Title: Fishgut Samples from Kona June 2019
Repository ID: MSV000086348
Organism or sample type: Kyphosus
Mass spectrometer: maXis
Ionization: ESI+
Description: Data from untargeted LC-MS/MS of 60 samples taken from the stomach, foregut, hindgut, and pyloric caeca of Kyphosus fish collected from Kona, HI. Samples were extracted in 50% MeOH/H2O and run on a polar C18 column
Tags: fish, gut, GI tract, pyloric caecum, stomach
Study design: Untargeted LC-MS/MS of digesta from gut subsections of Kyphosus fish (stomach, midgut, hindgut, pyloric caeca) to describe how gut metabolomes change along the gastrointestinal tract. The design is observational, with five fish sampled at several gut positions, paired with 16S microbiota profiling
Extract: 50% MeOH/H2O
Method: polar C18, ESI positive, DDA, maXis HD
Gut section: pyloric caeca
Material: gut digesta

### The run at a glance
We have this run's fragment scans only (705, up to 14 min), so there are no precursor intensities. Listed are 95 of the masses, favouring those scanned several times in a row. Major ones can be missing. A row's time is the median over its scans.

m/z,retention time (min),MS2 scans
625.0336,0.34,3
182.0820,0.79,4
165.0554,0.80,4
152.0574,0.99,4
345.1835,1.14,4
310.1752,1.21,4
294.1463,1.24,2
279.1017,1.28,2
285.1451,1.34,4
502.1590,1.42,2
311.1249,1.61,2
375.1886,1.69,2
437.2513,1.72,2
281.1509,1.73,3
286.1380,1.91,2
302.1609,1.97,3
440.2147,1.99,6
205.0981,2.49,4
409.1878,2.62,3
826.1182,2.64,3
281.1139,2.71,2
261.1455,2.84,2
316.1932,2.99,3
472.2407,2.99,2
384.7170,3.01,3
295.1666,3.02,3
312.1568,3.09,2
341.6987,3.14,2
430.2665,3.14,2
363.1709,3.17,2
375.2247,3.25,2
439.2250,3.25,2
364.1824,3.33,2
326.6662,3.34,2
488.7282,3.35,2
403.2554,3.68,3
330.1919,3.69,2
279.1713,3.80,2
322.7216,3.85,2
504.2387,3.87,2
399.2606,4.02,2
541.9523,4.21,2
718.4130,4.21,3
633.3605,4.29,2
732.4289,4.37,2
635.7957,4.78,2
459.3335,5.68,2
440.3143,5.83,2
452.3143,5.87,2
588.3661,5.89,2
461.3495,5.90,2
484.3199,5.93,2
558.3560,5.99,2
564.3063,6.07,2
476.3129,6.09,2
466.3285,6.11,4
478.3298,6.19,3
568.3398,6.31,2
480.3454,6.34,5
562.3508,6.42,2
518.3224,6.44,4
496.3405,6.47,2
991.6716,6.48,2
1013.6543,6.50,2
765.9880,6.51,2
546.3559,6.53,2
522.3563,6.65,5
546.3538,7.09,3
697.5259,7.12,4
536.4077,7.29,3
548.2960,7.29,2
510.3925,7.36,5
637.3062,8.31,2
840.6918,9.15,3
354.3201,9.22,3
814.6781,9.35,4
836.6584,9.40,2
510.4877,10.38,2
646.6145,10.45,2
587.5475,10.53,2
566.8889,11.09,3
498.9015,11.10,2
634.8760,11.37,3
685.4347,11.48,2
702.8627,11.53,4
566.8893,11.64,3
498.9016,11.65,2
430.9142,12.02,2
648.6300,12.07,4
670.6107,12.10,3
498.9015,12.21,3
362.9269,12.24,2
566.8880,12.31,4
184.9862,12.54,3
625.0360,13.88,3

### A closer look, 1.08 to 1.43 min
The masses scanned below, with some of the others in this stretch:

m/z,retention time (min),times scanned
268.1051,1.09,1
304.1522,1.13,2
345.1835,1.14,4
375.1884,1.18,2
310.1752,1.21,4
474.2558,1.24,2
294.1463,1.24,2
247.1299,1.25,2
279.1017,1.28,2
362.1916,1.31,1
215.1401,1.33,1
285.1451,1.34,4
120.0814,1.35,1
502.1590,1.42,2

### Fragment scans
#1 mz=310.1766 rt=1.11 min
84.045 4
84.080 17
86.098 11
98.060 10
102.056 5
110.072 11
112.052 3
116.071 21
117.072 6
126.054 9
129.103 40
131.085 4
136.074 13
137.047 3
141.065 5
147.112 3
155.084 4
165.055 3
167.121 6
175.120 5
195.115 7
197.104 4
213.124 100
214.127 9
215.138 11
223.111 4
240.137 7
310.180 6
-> [M+H]+ of C15H23N3O4; a weak lead is Pro-Pro-Pro, O=C(O)C1CCCN1C(=O)C1CCCN1C(=O)C1CCCN1 or something close to it.
Fragment ions: 84.080 C5H10N+ | 86.098 C5H12N+ | 98.060 C5H8NO+ | 102.056 C4H8NO2+ | 110.072 C5H8N3+ | 116.071 C5H10NO2+ | 131.085 C10H11+ | 195.115 C10H15N2O2+ | 213.124 C10H17N2O3+ (C5H7NO lost) | 310.180 C15H24N3O4+ precursor

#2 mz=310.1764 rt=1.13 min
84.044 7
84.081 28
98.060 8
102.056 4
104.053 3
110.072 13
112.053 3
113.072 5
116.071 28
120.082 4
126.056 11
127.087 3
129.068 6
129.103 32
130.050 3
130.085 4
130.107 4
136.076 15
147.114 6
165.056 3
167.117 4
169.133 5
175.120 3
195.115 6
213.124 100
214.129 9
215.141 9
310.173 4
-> [M+H]+ of C15H23N3O4; a weak lead is Pro-Pro-Pro, O=C(O)C1CCCN1C(=O)C1CCCN1C(=O)C1CCCN1 or something close to it.
Fragment ions: 84.044 C4H6NO+ | 84.081 C5H10N+ | 98.060 C5H8NO+ | 102.056 C4H8NO2+ | 110.072 C5H8N3+ | 113.072 C5H9N2O+ | 116.071 C5H10NO2+ | 126.056 C6H8NO2+ | 136.076 C8H10NO+ | 147.114 C6H15N2O2+ | 213.124 C10H17N2O3+ (C5H7NO lost) | 215.141 C10H19N2O3+ (C5H5NO lost)

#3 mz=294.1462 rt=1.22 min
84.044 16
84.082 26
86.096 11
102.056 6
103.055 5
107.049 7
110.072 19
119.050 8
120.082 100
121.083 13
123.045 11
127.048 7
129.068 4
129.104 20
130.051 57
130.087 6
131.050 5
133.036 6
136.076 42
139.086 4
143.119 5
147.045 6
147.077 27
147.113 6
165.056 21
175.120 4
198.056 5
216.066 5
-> [M+H]+ of C14H19N3O4. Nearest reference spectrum Phe-Gln, NC(=O)CCC(NC(=O)C(N)Cc1ccccc1)C(=O)O; the fit is partial, so an isomer is as likely. Compound class: Carboxylic acids and derivatives.
Fragment ions: 84.044 C4H6NO+ | 130.051 C5H8NO3+ | 136.076 C8H10NO+ | 147.077 C5H11N2O3+

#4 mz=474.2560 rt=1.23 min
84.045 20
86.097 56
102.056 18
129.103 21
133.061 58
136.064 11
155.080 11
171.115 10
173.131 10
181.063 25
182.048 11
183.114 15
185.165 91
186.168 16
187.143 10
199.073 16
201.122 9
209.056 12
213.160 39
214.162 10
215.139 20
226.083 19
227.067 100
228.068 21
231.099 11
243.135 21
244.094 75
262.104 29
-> C20H36N5O8+; most likely C20H35N5O8 as [M+H]+. No structure assigned.
Fragment ions: 84.045 C4H6NO+ | 86.097 C5H12N+ | 102.056 C4H8NO2+ | 133.061 C4H9N2O3+ | 136.064 C7H8N2O+• | 155.080 C5H9N5O+• | 171.115 C8H15N2O2+ | 181.063 C8H9N2O3+ | 183.114 C9H15N2O2+ | 185.165 C10H21N2O+ | 199.073 C8H11N2O4+ | 209.056 C9H9N2O4+ | 215.139 C10H19N2O3+ | 226.083 C9H12N3O4+ | 227.067 C9H11N2O5+ | 231.099 C9H15N2O5+ | 243.135 C11H19N2O4+ | 244.094 C9H14N3O5+ | 262.104 C9H16N3O6+

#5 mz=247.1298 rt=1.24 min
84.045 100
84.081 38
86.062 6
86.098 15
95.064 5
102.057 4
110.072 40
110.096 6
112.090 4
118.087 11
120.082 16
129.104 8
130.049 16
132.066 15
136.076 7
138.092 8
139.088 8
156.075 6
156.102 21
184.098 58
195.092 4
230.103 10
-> C10H19N2O5+; most likely C10H18N2O5 as [M+H]+. No structure assigned. Likely class: Carboxylic acids and derivatives.
Possible structures for C10H18N2O5 [M+H]+ (probability): gamma-glutamylvaline, CC(C)C(NC(=O)CCC(N)C(=O)O)C(=O)O, p=45% | 2-amino-5-[[(1S)-1-carboxybutyl]amino]-5-oxopentanoic acid, CCCC(NC(=O)CCC(N)C(=O)O)C(=O)O, p=5% | other, p=50%
Fragment ions: 84.045 C4H6NO+ | 84.081 C5H10N+ | 110.096 C7H12N+ | 118.087 C5H12NO2+ | 132.066 C5H10NO3+ | 136.076 C8H10NO+ | 138.092 C8H12NO+ | 139.088 C7H11N2O+ | 156.102 C8H14NO2+ (C2H5NO3 lost) | 184.098 C9H14NO3+ (CH5NO2 lost) | 230.103 C10H16NO5+ (NH3 lost)

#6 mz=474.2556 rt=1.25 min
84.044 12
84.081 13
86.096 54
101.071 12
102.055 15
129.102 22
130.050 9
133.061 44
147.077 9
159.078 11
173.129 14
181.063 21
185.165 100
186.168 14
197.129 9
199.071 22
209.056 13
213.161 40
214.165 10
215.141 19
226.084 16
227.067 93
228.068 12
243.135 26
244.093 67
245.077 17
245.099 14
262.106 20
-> C20H36N5O8+; most likely C20H35N5O8 as [M+H]+. No structure assigned.
Fragment ions: 84.081 C5H10N+ | 86.096 C5H12N+ | 101.071 C4H9N2O+ | 102.055 C4H8NO2+ | 130.050 C5H8NO3+ | 133.061 C4H9N2O3+ | 147.077 C5H11N2O3+ | 159.078 C6H11N2O3+ | 173.129 C8H17N2O2+ | 181.063 C8H9N2O3+ | 185.165 C10H21N2O+ | 197.129 C10H17N2O2+ | 213.161 C11H21N2O2+ | 215.141 C10H19N2O3+ | 226.084 C9H12N3O4+ | 227.067 C9H11N2O5+ | 243.135 C11H19N2O4+ | 244.093 C9H14N3O5+ | 245.077 C9H13N2O6+

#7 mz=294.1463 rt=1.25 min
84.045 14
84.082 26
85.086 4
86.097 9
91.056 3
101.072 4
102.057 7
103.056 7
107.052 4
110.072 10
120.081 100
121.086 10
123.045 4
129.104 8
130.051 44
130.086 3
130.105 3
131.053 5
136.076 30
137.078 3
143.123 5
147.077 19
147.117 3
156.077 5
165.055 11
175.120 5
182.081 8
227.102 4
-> Tentative: Phe-Gln (C14H19N3O4, [M+H]+), NC(=O)CCC(NC(=O)C(N)Cc1ccccc1)C(=O)O, or a close isomer.
Fragment ions: 84.045 C4H6NO+ | 130.051 C5H8NO3+ | 136.076 C8H10NO+ | 147.077 C5H11N2O3+

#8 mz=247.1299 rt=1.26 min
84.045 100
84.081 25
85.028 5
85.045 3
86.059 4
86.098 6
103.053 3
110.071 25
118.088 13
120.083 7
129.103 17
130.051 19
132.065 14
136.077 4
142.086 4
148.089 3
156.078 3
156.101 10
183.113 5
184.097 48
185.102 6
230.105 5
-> C10H19N2O5+; most likely C10H18N2O5 as [M+H]+. No structure assigned. Likely class: Carboxylic acids and derivatives.
Possible structures for C10H18N2O5 [M+H]+ (probability): gamma-glutamylvaline, CC(C)C(NC(=O)CCC(N)C(=O)O)C(=O)O, p=45% | 2-amino-5-[[(1S)-1-carboxybutyl]amino]-5-oxopentanoic acid, CCCC(NC(=O)CCC(N)C(=O)O)C(=O)O, p=5% | other, p=50%
Fragment ions: 84.045 C4H6NO+ | 84.081 C5H10N+ | 85.028 C4H5O2+ | 86.098 C5H12N+ | 130.051 C5H8NO3+ | 183.113 C9H15N2O2+ (CH2O2 + H2O lost) | 184.097 C9H14NO3+ (CH5NO2 lost) | 230.105 C10H16NO5+ (NH3 lost)

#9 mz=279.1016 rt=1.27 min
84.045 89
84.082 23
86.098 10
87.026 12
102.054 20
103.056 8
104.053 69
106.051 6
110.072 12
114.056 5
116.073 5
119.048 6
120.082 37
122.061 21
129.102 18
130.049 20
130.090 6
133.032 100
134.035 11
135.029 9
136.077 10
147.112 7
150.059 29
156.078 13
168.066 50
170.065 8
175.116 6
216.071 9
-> Likely gamma-Glutamylmethionine, CSCCC(NC(=O)CCC(N)C(=O)O)C(=O)O (C10H18N2O5S, [M+H]+).
Possible structures for C10H18N2O5S [M+H]+ (probability): gamma-Glutamylmethionine, CSCCC(NC(=O)CCC(N)C(=O)O)C(=O)O, p=76% | other, p=24%
Fragment ions: 84.045 C4H6NO+ | 84.082 C5H10N+ | 87.026 C4H7S+ | 104.053 C4H10NS+ | 106.051 C3H8NO3+ | 114.056 C5H8NO2+ | 122.061 C7H8NO+ | 133.032 C5H9O2S+ from *C(CCSC)C(=O)O | 135.029 C4H7O5+ | 136.077 C8H10NO+ | 150.059 C5H12NO2S+ from *NC(CCSC)C(=O)O | 168.066 C8H10NO3+ | 170.065 C8H12NOS+ | 175.116 C9H19OS+ | 216.071 C9H14NO3S+ (CH5NO2 lost)

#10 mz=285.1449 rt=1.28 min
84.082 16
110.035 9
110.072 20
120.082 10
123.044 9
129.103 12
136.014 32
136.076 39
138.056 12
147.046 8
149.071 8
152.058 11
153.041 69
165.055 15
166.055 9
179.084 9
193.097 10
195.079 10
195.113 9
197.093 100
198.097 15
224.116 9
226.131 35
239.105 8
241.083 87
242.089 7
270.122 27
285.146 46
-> Likely Palythene, CC=CNC1=C(OC)C(=NCC(=O)O)CC(O)(CO)C1 (C13H20N2O5, [M+H]+).
Possible structures for C13H20N2O5 [M+H]+ (probability): Palythene, CC=CNC1=C(OC)C(=NCC(=O)O)CC(O)(CO)C1, p=86% | other, p=14%
Fragment ions: 84.082 C5H10N+ | 123.044 C7H7O2+ | 136.076 C8H10NO+ | 138.056 C7H8NO2+ | 147.046 C9H7O2+ | 149.071 C8H9N2O+ | 152.058 C7H8N2O2+• | 165.055 C9H9O3+ | 195.113 C10H15N2O2+ (C3H6O3 lost) | 197.093 C9H13N2O3+ (C4H8O2 lost) | 226.131 C11H18N2O3+• | 239.105 C11H15N2O4+ (C2H6O lost) | 241.083 C10H13N2O5+ (C3H8 lost) | 270.122 C12H18N2O5+• | 285.146 C13H21N2O5+ precursor

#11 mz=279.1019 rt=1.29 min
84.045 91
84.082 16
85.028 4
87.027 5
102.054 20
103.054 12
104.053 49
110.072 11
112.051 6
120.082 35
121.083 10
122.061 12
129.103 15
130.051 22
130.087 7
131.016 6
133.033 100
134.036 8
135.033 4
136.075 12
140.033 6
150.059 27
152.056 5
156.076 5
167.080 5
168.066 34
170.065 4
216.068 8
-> Likely gamma-Glutamylmethionine, CSCCC(NC(=O)CCC(N)C(=O)O)C(=O)O (C10H18N2O5S, [M+H]+). Likely class: Carboxylic acids and derivatives.
Possible structures for C10H18N2O5S [M+H]+ (probability): gamma-Glutamylmethionine, CSCCC(NC(=O)CCC(N)C(=O)O)C(=O)O, p=77% | other, p=23%
Fragment ions: 84.045 C4H6NO+ | 84.082 C5H10N+ | 85.028 C4H5O2+ | 87.027 C4H7S+ | 103.054 C8H7+ | 104.053 C4H10NS+ | 122.061 C7H8NO+ | 130.051 C5H8NO3+ from *C(=O)CCC(N)C(=O)O | 130.087 C6H12NO2+ | 131.016 C5H7O2S+ | 133.033 C5H9O2S+ from *C(CCSC)C(=O)O | 150.059 C5H12NO2S+ from *NC(CCSC)C(=O)O | 152.056 C4H10NO5+ | 168.066 C8H10NO3+ | 170.065 C8H12NOS+

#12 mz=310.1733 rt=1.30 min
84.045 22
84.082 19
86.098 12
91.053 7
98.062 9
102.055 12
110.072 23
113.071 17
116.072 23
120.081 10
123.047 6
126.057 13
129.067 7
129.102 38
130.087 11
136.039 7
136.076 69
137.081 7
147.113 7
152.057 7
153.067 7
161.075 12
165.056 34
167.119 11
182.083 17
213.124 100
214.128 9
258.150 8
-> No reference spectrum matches. No confident formula. Low-mass fragments fit 167.119 C9H15N2O+, 147.113 C6H15N2O2+, 130.087 C6H12NO2+, 116.072 C5H10NO2+, 113.071 C5H9N2O+, 102.055 C4H8NO2+, 98.062 C5H8NO+, 86.098 C5H12N+, 84.082 C5H10N+, 84.045 C4H6NO+.

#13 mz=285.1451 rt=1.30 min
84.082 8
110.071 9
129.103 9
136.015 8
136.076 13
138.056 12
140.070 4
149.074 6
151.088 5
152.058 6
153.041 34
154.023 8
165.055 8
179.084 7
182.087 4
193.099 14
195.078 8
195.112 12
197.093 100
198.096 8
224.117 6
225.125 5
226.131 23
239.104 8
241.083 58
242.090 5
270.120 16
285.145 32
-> Likely Palythene, CC=CNC1=C(OC)C(=NCC(=O)O)CC(O)(CO)C1 (C13H20N2O5, [M+H]+). Likely class: Carboxylic acids and derivatives.
Possible structures for C13H20N2O5 [M+H]+ (probability): Palythene, CC=CNC1=C(OC)C(=NCC(=O)O)CC(O)(CO)C1, p=87% | other, p=13%
Fragment ions: 136.076 C8H10NO+ | 138.056 C7H8NO2+ | 151.088 C8H11N2O+ | 165.055 C9H9O3+ | 193.099 C10H13N2O2+ (C3H8O3 lost) | 195.078 C9H11N2O3+ (C4H10O2 lost) | 197.093 C9H13N2O3+ (C4H8O2 lost) | 225.125 C11H17N2O3+ from *N=C1CC(O)(CO)CC(NC=CC)=C1OC | 226.131 C11H18N2O3+• | 239.104 C11H15N2O4+ (C2H6O lost) | 241.083 C10H13N2O5+ (C3H8 lost) | 285.145 C13H21N2O5+ precursor

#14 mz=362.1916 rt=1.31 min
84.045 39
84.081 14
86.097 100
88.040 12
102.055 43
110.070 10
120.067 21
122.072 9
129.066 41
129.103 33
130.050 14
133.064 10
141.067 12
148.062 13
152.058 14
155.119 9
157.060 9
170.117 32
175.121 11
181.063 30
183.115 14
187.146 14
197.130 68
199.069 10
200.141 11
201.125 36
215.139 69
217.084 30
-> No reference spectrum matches. No confident formula. Precursor loses C6H10O5 to 200.141. Low-mass fragments fit 130.050 C5H8NO3+, 129.066 C5H9N2O2+, 102.055 C4H8NO2+, 88.040 C3H6NO2+, 86.097 C5H12N+, 84.081 C5H10N+, 84.045 C4H6NO+.

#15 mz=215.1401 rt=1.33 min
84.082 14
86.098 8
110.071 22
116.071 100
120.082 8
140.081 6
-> C10H19N2O3+; most likely C10H18N2O3 as [M+H]+. No structure assigned. Likely class: Carboxylic acids and derivatives.
Fragment ions: 84.082 C5H10N+ | 116.071 C5H10NO2+ (C5H9NO lost)

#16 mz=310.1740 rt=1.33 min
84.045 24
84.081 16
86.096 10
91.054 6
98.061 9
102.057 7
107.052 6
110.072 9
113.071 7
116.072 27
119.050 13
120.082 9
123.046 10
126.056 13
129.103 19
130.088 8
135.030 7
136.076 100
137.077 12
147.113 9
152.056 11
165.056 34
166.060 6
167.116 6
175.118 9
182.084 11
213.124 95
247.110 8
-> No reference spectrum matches. No confident formula. Low-mass fragments fit 147.113 C6H15N2O2+, 130.088 C6H12NO2+, 116.072 C5H10NO2+, 91.054 C7H7+, 86.096 C5H12N+, 84.081 C5H10N+, 84.045 C4H6NO+.

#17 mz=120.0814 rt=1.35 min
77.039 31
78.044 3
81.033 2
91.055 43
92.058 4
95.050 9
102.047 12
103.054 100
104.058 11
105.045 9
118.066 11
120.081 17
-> The ion is C8H10N+.
Fragment ions: 77.039 C6H5+ (C2H5N lost) | 91.055 C7H7+ (CH3N lost) | 102.047 C8H6+• | 103.054 C8H7+ (NH3 lost)

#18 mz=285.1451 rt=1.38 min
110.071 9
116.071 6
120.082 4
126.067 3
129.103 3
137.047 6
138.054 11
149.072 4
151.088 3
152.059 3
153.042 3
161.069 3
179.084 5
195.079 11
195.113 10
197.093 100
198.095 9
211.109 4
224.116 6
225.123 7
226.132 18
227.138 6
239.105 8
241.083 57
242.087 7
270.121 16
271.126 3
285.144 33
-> Likely Palythene, CC=CNC1=C(OC)C(=NCC(=O)O)CC(O)(CO)C1 (C13H20N2O5, [M+H]+). Likely class: Carboxylic acids and derivatives.
Possible structures for C13H20N2O5 [M+H]+ (probability): Palythene, CC=CNC1=C(OC)C(=NCC(=O)O)CC(O)(CO)C1, p=88% | other, p=12%
Fragment ions: 116.071 C5H10NO2+ | 149.072 C8H9N2O+ | 195.113 C10H15N2O2+ (C3H6O3 lost) | 197.093 C9H13N2O3+ (C4H8O2 lost) | 226.132 C11H18N2O3+• | 239.105 C11H15N2O4+ (C2H6O lost) | 241.083 C10H13N2O5+ (C3H8 lost) | 270.121 C12H18N2O5+• | 285.144 C13H21N2O5+ precursor

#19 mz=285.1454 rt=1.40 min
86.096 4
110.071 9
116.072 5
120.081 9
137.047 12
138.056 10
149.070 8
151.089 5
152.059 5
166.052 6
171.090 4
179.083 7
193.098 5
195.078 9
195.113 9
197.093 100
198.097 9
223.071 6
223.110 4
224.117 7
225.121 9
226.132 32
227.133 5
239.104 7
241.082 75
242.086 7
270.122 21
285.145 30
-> Formula C13H20N2O5, ion [M+H]+. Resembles Palythene (C1(=NCC(=O)O)CC(O)(CO)CC(NC=CC)=C1OC) but not peak for peak; possibly an isomer. The spectrum does not separate it from CCC=NC1=C(OC)C(=NCC(=O)O)CC(O)(CO)C1.
Fragment ions: 138.056 C7H8NO2+ | 179.083 C9H11N2O2+ | 195.113 C10H15N2O2+ (C3H6O3 lost) | 197.093 C9H13N2O3+ (C4H8O2 lost) | 226.132 C11H18N2O3+• | 239.104 C11H15N2O4+ (C2H6O lost) | 241.082 C10H13N2O5+ (C3H8 lost) | 270.122 C12H18N2O5+• | 285.145 C13H21N2O5+ precursor

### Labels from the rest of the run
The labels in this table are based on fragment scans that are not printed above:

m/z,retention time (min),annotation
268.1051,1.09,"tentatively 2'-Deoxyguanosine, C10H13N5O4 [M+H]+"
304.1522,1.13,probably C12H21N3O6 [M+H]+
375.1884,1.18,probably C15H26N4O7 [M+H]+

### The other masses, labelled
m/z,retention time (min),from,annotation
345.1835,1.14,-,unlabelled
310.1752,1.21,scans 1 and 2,"tentatively Pro-Pro-Pro or an isomer, C15H23N3O4 [M+H]+"
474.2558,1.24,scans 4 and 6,probably C20H35N5O8 [M+H]+
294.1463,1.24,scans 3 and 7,"tentatively Phe-Gln or an isomer, C14H19N3O4 [M+H]+"
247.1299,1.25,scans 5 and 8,probably C10H18N2O5 [M+H]+
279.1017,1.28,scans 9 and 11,"likely gamma-Glutamylmethionine, C10H18N2O5S [M+H]+"
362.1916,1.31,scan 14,unlabelled
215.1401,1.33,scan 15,probably C10H18N2O3 [M+H]+
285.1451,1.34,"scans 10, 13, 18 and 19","likely Palythene, C13H20N2O5 [M+H]+"
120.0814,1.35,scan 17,C8H10N+
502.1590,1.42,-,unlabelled